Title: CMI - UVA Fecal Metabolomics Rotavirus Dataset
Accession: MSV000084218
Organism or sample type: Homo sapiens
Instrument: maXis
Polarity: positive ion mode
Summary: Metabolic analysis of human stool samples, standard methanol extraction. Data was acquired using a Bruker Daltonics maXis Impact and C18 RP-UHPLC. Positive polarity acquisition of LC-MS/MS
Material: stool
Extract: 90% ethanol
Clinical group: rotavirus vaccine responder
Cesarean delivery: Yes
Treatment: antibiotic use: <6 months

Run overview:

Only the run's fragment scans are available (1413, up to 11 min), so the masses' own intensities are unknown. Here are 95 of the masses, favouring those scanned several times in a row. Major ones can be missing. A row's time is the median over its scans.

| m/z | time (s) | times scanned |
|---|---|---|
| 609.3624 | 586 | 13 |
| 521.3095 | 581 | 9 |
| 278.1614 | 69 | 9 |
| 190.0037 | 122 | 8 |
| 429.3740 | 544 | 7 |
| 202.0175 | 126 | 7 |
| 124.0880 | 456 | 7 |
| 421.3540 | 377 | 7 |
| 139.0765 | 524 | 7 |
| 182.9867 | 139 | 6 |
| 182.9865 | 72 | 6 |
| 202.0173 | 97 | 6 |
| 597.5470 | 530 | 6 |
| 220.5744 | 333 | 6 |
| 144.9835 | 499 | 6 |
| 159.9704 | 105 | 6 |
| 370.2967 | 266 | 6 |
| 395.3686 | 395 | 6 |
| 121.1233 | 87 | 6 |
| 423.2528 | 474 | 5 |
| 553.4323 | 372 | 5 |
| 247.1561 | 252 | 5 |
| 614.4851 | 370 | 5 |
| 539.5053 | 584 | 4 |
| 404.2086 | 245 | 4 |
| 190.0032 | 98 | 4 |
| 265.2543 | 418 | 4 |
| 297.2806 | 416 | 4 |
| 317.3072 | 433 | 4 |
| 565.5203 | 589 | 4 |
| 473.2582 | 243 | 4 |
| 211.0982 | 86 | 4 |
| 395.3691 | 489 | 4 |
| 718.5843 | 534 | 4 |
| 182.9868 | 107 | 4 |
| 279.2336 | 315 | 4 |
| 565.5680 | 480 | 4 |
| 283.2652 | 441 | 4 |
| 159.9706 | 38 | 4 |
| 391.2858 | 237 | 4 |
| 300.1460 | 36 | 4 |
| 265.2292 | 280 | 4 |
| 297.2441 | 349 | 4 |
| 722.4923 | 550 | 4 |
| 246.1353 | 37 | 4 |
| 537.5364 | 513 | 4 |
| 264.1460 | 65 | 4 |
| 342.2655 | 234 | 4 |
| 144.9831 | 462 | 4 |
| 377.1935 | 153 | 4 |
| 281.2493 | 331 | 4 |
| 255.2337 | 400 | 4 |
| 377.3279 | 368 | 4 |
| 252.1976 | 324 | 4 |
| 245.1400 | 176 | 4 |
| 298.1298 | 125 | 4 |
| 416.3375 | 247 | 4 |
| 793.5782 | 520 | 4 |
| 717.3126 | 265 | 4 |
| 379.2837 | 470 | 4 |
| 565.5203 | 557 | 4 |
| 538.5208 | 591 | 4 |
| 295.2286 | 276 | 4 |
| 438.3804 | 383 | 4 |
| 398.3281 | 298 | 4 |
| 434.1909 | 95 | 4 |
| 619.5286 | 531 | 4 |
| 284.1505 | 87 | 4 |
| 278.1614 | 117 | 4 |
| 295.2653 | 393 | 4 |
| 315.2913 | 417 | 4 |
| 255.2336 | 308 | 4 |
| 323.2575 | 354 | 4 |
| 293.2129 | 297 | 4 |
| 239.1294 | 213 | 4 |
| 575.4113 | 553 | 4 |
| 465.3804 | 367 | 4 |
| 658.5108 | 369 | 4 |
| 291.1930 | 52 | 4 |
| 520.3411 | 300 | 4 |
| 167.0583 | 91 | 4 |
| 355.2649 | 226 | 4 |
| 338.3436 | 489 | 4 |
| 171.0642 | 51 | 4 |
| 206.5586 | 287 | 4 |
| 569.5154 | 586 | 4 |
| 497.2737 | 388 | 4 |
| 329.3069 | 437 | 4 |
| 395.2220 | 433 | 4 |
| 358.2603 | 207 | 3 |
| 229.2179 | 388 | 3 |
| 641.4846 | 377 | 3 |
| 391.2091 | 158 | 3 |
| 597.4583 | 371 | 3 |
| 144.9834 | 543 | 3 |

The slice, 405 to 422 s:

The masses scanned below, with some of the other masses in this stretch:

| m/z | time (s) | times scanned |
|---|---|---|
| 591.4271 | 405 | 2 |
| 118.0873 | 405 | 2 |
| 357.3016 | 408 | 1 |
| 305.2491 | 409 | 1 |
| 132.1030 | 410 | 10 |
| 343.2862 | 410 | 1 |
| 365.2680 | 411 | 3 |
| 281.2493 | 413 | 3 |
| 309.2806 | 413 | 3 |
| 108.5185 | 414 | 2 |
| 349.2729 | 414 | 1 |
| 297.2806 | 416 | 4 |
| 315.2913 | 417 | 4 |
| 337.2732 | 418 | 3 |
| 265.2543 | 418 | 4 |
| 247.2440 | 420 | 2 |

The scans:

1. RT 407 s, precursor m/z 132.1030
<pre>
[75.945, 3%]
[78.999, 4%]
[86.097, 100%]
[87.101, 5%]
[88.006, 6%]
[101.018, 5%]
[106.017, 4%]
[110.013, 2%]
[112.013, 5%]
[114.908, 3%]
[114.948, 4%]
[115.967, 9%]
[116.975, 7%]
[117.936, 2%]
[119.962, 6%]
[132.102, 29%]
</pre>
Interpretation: Ion C6H14NO2+, likely [M+H]+ of C6H13NO2; structure open. Estimated probability 0.93. Likely class: Carboxylic acids and derivatives. A better scan would help confirm this.
Assigned peaks: 86.097 = C5H12N+ loss of CH2O2; 132.102 = C6H14NO2+ precursor
Ranked candidates for C6H13NO2 [M+H]+: Leucine, CC(C)CC(N)C(=O)O, p=0.47; Isoleucine, CCC(C)C(N)C(=O)O, p=0.06; other, p=0.47

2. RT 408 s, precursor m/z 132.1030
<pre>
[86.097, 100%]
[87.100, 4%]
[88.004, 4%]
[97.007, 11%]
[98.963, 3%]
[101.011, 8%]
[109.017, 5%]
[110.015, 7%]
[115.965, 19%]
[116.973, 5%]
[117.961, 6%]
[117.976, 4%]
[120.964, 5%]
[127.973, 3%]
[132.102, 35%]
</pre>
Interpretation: [M+H]+ of C6H13NO2; a weak lead is Leucine, CC(C)CC(N)C(=O)O or something close to it. Estimated probability 0.51. Likely class: Carboxylic acids and derivatives.
Assigned peaks: 86.097 = C5H12N+ loss of CH2O2; 132.102 = C6H14NO2+ precursor

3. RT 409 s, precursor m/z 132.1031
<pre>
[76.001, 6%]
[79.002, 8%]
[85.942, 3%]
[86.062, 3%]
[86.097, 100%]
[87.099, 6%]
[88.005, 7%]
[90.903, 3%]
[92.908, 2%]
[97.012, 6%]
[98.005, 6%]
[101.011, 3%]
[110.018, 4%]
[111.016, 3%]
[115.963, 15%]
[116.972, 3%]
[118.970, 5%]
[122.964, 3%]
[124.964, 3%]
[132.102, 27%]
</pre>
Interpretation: Ion C6H14NO2+, likely [M+H]+ of C6H13NO2; structure open. Estimated probability 0.88. Likely class: Carboxylic acids and derivatives. A better scan would help confirm this.
Assigned peaks: 86.097 = C5H12N+ loss of CH2O2; 132.102 = C6H14NO2+ precursor
Ranked candidates for C6H13NO2 [M+H]+: Leucine, CC(C)CC(N)C(=O)O, p=0.11; Isoleucine, CCC(C)C(N)C(=O)O, p=0.05; Norleucine, CCCCC(N)C(=O)O, p=0.03; other, p=0.81

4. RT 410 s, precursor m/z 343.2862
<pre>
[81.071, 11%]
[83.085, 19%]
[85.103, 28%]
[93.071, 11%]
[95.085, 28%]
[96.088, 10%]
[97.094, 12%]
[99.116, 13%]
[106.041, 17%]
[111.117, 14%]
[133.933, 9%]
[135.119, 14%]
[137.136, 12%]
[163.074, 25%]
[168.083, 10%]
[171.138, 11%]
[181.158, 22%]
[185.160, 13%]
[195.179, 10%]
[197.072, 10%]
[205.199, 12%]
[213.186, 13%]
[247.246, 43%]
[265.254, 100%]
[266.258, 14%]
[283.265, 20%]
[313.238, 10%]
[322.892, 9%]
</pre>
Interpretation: Tentatively the lipid MG 17:1 (C20H38O4, [M+H]+). Estimated probability 0.58.
Assigned peaks: 81.071 = C6H9+; 83.085 = C6H11+; 85.103 = C6H13+; 93.071 = C7H9+; 95.085 = C7H11+; 111.117 = C8H15+; 171.138 = C10H19O2+; 213.186 = C13H25O2+; 247.246 = C18H31+; 265.254 = C18H33O+ loss of C2H6O3; 283.265 = C18H35O2+ loss of C2H4O2; 313.238 = C18H33O4+ loss of C2H6

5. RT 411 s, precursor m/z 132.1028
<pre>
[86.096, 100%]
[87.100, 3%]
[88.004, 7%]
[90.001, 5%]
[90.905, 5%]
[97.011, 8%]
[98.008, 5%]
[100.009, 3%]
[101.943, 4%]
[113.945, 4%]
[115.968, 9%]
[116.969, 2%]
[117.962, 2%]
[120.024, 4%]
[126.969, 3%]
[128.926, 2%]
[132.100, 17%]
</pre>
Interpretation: [M+H]+ of C6H13NO2; a weak lead is Leucine, CC(C)CC(N)C(=O)O or something close to it. Estimated probability 0.51. Likely class: Carboxylic acids and derivatives.
Assigned peaks: 86.096 = C5H12N+ loss of CH2O2

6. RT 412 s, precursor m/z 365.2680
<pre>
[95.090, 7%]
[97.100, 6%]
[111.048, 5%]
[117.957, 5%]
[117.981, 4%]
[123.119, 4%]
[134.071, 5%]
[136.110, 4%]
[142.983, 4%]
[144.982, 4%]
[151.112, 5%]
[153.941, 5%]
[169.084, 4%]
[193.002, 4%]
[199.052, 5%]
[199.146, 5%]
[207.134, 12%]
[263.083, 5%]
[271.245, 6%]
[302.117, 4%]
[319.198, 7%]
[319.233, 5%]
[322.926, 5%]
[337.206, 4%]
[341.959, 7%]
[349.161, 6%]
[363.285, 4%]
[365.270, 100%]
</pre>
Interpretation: Elutes with scan 4, and the two masses fit one molecule, C20H38O4, as [M+H]+ there and [M+Na]+ here. That would make the ion C20H38NaO4+.

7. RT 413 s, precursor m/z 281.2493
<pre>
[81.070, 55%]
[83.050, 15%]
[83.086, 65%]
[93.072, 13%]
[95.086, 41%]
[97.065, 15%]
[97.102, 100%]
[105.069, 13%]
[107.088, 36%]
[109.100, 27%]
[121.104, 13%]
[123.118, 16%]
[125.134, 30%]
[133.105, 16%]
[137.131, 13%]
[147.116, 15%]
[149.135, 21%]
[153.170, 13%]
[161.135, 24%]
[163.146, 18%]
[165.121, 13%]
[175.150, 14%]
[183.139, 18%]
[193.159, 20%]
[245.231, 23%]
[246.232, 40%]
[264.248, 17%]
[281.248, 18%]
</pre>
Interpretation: The ion is C18H33O2+. Estimated probability 1.00. Likely class: Fatty Acyls.
Assigned peaks: 81.070 = C6H9+; 83.050 = C5H7O+; 83.086 = C6H11+; 93.072 = C7H9+; 95.086 = C7H11+; 97.065 = C6H9O+; 97.102 = C7H13+; 105.069 = C8H9+; 123.118 = C9H15+; 125.134 = C9H17+; 183.139 = C11H19O2+ loss of C7H14; 193.159 = C13H21O+ loss of C5H12O; 281.248 = C18H33O2+ precursor

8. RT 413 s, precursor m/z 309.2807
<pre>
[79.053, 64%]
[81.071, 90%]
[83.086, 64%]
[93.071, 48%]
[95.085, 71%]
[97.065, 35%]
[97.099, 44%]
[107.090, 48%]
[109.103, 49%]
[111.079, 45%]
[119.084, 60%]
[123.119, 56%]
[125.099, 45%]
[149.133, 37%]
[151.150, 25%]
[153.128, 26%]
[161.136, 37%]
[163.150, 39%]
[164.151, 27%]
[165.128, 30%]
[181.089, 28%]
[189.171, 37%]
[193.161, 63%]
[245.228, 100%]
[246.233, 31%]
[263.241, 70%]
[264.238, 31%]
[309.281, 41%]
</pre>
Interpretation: Ion C20H37O2+, likely [M+H]+ of C20H36O2; structure open.

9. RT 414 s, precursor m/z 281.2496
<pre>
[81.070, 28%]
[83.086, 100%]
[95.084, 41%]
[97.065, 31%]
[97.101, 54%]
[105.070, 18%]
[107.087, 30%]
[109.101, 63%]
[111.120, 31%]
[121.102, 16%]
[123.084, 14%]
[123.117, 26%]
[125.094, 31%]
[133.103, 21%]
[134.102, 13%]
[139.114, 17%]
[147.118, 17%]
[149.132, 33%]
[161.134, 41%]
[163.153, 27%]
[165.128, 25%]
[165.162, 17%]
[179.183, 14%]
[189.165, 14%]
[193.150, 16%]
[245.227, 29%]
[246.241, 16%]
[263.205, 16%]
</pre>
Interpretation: The ion is C18H33O2+. Estimated probability 1.00. Likely class: Fatty Acyls.
Assigned peaks: 81.070 = C6H9+; 83.086 = C6H11+; 97.065 = C6H9O+; 97.101 = C7H13+; 105.070 = C8H9+; 107.087 = C8H11+; 109.101 = C8H13+; 121.102 = C9H13+; 123.117 = C9H15+; 133.103 = C10H13+; 139.114 = C9H15O+; 147.118 = C11H15+; 165.128 = C11H17O+; 245.227 = C18H29+ loss of 2 H2O

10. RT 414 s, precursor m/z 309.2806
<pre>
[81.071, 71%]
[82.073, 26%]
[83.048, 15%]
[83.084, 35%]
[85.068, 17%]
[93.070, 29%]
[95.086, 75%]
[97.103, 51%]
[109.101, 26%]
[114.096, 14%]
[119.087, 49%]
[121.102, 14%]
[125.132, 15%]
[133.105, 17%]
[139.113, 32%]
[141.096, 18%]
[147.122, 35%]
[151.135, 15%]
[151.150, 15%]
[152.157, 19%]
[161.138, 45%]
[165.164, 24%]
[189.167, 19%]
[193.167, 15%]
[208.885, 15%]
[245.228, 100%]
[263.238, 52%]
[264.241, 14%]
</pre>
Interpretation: Ion C20H37O2+, likely [M+H]+ of C20H36O2; structure open. Estimated probability 0.74.
Assigned peaks: 81.071 = C6H9+; 93.070 = C7H9+; 95.086 = C7H11+; 109.101 = C8H13+; 119.087 = C9H11+; 121.102 = C9H13+; 125.132 = C9H17+; 139.113 = C9H15O+; 151.150 = C11H19+; 165.164 = C12H21+; 245.228 = C18H29+; 263.238 = C18H31O+ loss of C2H6O

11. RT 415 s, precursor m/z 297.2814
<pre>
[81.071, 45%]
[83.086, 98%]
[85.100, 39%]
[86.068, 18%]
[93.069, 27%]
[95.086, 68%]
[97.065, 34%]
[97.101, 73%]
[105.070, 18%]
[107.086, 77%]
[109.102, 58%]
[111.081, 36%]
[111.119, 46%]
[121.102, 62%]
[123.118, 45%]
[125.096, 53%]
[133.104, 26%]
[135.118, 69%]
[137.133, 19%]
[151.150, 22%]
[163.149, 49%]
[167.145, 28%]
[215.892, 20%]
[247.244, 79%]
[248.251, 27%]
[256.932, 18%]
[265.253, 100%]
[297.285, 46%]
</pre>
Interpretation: Likely the lipid FA 18:1 methyl ester (C19H36O2, [M+H]+). Estimated probability 0.82.
Assigned peaks: 81.071 = C6H9+; 83.086 = C6H11+; 93.069 = C7H9+; 95.086 = C7H11+; 97.065 = C6H9O+; 97.101 = C7H13+; 105.070 = C8H9+; 107.086 = C8H11+; 109.102 = C8H13+; 111.081 = C7H11O+; 111.119 = C8H15+; 121.102 = C9H13+; 123.118 = C9H15+; 125.096 = C8H13O+; 135.118 = C10H15+; 137.133 = C10H17+; 151.150 = C11H19+; 163.149 = C12H19+; 167.145 = C11H19O+; 247.244 = C18H31+; 265.253 = C18H33O+ loss of CH4O

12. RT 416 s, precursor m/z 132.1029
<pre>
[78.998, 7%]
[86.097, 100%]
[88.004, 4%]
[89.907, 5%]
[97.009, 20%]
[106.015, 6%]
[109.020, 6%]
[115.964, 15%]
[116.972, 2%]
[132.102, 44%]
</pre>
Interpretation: [M+H]+ of C6H13NO2; a weak lead is Leucine, CC(C)CC(N)C(=O)O or something close to it. Estimated probability 0.52. Likely class: Carboxylic acids and derivatives.
Assigned peaks: 86.097 = C5H12N+ loss of CH2O2; 132.102 = C6H14NO2+ precursor

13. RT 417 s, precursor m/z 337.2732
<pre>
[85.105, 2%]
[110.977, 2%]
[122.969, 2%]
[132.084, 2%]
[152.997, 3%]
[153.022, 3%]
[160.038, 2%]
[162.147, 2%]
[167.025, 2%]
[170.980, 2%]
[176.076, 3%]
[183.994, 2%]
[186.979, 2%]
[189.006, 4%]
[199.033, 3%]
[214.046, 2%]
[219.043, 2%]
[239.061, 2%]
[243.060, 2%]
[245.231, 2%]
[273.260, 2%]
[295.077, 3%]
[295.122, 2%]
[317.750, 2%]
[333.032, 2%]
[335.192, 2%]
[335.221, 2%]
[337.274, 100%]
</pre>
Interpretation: The ion is C19H38NaO3+. This ion alone may not settle the call.

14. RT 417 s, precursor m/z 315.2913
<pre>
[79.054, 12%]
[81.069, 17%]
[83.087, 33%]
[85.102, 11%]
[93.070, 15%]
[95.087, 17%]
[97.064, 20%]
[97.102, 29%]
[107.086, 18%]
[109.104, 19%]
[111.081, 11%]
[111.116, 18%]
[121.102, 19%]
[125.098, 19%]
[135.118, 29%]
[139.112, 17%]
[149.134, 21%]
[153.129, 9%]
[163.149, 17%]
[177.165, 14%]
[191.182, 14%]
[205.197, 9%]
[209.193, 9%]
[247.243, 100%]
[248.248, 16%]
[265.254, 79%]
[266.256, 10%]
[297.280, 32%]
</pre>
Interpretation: Ion C19H39O3+, likely [M+H]+ of C19H38O3; structure open. Estimated probability 0.96. Likely class: Fatty Acyls.
Assigned peaks: 79.054 = C6H7+; 81.069 = C6H9+; 83.087 = C6H11+; 85.102 = C6H13+; 93.070 = C7H9+; 95.087 = C7H11+; 97.064 = C6H9O+; 97.102 = C7H13+; 107.086 = C8H11+; 111.081 = C7H11O+; 121.102 = C9H13+; 125.098 = C8H13O+; 135.118 = C10H15+; 139.112 = C9H15O+; 149.134 = C11H17+; 153.129 = C10H17O+; 163.149 = C12H19+; 247.243 = C18H31+; 265.254 = C18H33O+; 297.280 = C19H37O2+ loss of H2O
Ranked candidates for C19H38O3 [M+H]+: methyl 10-hydroxyoctadecanoate, CCCCCCCCC(O)CCCCCCCCC(=O)OC, p=0.15; methyl 11-hydroxyoctadecanoate, CCCCCCCC(O)CCCCCCCCCC(=O)OC, p=0.11; Methyl 12-hydroxyoctadecanoate, CCCCCCC(O)CCCCCCCCCCC(=O)OC, p=0.09; methyl 13-hydroxyoctadecanoate, CCCCCC(O)CCCCCCCCCCCC(=O)OC, p=0.09; methyl (9R)-9-hydroxyoctadecanoate, CCCCCCCCCC(O)CCCCCCCC(=O)OC, p=0.09; other, p=0.47

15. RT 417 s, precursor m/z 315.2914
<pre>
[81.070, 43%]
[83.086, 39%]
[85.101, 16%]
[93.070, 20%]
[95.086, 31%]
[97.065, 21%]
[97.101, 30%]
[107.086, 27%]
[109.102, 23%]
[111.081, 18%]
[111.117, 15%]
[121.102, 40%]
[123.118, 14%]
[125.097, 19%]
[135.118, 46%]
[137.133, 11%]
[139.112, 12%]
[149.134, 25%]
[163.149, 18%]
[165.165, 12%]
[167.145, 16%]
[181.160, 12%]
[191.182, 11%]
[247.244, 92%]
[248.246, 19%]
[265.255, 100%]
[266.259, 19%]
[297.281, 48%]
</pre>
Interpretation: Ion C19H39O3+, likely [M+H]+ of C19H38O3; structure open. Estimated probability 0.96. Likely class: Fatty Acyls.
Assigned peaks: 81.070 = C6H9+; 83.086 = C6H11+; 85.101 = C6H13+; 93.070 = C7H9+; 95.086 = C7H11+; 97.065 = C6H9O+; 97.101 = C7H13+; 107.086 = C8H11+; 109.102 = C8H13+; 111.081 = C7H11O+; 111.117 = C8H15+; 121.102 = C9H13+; 123.118 = C9H15+; 125.097 = C8H13O+; 135.118 = C10H15+; 137.133 = C10H17+; 139.112 = C9H15O+; 149.134 = C11H17+; 163.149 = C12H19+; 165.165 = C12H21+; 167.145 = C11H19O+; 247.244 = C18H31+; 265.255 = C18H33O+; 297.281 = C19H37O2+ loss of H2O
Ranked candidates for C19H38O3 [M+H]+: methyl 10-hydroxyoctadecanoate, CCCCCCCCC(O)CCCCCCCCC(=O)OC, p=0.15; methyl 11-hydroxyoctadecanoate, CCCCCCCC(O)CCCCCCCCCC(=O)OC, p=0.11; Methyl 12-hydroxyoctadecanoate, CCCCCCC(O)CCCCCCCCCCC(=O)OC, p=0.09; methyl 13-hydroxyoctadecanoate, CCCCCC(O)CCCCCCCCCCCC(=O)OC, p=0.09; methyl (9R)-9-hydroxyoctadecanoate, CCCCCCCCCC(O)CCCCCCCC(=O)OC, p=0.09; other, p=0.47

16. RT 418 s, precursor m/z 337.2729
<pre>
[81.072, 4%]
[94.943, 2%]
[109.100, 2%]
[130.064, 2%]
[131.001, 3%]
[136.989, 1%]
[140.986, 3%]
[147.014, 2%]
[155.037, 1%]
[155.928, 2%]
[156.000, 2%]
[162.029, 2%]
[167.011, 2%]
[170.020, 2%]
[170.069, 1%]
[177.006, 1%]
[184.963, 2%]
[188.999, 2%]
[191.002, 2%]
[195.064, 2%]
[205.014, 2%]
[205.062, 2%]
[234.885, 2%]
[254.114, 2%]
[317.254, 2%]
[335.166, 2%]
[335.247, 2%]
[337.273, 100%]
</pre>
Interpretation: Comes out with scan 14, and together they fit one molecule, C19H38O3, as [M+H]+ there and [M+Na]+ here. So this ion is probably C19H38NaO3+.

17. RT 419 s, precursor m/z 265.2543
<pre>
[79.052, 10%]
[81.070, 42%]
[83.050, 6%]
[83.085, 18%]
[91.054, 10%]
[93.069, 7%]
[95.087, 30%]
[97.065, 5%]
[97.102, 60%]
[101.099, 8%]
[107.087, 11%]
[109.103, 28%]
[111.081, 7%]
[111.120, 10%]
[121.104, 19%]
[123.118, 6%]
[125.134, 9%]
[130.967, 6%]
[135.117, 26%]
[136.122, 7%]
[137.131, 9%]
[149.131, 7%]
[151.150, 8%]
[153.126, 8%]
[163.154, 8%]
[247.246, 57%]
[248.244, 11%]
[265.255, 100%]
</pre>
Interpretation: Ion C18H33O+, likely [M+H-H2O]+ of C18H34O2; structure open. Estimated probability 0.80. Likely class: Fatty Acyls.
Assigned peaks: 81.070 = C6H9+; 83.050 = C5H7O+; 91.054 = C7H7+; 95.087 = C7H11+; 97.065 = C6H9O+; 97.102 = C7H13+; 107.087 = C8H11+; 109.103 = C8H13+; 111.081 = C7H11O+; 123.118 = C9H15+; 125.134 = C9H17+; 135.117 = C10H15+; 151.150 = C11H19+; 265.255 = C18H33O+ precursor

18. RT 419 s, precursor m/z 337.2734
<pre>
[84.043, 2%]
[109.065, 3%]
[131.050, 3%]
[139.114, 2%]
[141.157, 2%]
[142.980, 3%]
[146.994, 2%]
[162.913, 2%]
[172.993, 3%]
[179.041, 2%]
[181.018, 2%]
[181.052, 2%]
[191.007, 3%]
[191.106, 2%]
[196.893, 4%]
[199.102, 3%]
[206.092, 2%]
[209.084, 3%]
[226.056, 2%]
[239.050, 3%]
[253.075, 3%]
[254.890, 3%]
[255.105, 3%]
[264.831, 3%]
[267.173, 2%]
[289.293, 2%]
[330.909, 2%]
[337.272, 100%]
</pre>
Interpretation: Appears at about the same time as scan 14, and together they fit one molecule, C19H38O3, as [M+H]+ there and [M+Na]+ here. That would make the ion C19H38NaO3+.

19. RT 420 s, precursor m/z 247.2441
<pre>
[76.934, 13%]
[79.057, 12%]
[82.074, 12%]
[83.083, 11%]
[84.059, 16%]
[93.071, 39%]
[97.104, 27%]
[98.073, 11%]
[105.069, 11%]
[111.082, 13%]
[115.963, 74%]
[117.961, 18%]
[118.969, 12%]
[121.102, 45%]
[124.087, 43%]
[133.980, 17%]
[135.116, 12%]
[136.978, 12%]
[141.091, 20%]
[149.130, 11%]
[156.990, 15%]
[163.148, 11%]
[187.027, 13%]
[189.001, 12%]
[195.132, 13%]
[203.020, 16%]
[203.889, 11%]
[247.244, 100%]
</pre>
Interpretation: Elutes with scan 17, and together they fit one molecule, C18H34O2, as [M+H-H2O]+ there and [M+H-2H2O]+ here. So this ion is probably C18H31+.

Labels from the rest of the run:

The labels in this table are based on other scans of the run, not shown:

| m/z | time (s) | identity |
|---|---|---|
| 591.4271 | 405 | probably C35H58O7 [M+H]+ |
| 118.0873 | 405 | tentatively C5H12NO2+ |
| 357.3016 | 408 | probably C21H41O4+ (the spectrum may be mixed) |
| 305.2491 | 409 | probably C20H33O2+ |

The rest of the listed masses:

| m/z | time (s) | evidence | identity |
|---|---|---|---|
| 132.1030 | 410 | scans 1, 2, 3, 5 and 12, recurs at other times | tentatively Leucine or an isomer, C6H13NO2 [M+H]+ (perhaps background, or a peak's tail) |
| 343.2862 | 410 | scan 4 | tentatively MG 17:1, C20H38O4 [M+H]+ |
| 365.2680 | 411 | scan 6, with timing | probably [M+Na]+ of the molecule that gives 343.2862 (tentatively MG 17:1) |
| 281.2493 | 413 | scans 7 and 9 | C18H33O2+ |
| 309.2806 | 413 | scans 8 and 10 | probably C20H36O2 [M+H]+ |
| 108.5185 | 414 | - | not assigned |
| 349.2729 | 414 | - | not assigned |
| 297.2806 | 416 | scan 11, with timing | likely FA 18:1 methyl ester, C19H36O2 [M+H]+, though it may just be [M+H-H2O]+ of the molecule that gives 315.2913 (C19H38O3) |
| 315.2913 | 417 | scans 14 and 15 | probably C19H38O3 [M+H]+ |
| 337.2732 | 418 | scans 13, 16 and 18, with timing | probably [M+Na]+ of the molecule that gives 315.2913 (C19H38O3) |
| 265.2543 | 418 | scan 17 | probably C18H34O2 [M+H-H2O]+ |
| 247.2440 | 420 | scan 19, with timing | probably [M+H-2H2O]+ of the molecule that gives 265.2543 (C18H34O2) |

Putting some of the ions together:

- At 410 s, 2 masses probably come from one molecule, tentatively MG 17:1 (C20H38O4): 343.2862 [M+H]+ and 365.2680 [M+Na]+.
- At 417 s, 2 masses probably come from one molecule, C19H38O3: 315.2913 [M+H]+ and 337.2732 [M+Na]+.
- At 418 s, 2 masses probably come from one molecule, C18H34O2: 265.2543 [M+H-H2O]+ and 247.2440 [M+H-2H2O]+.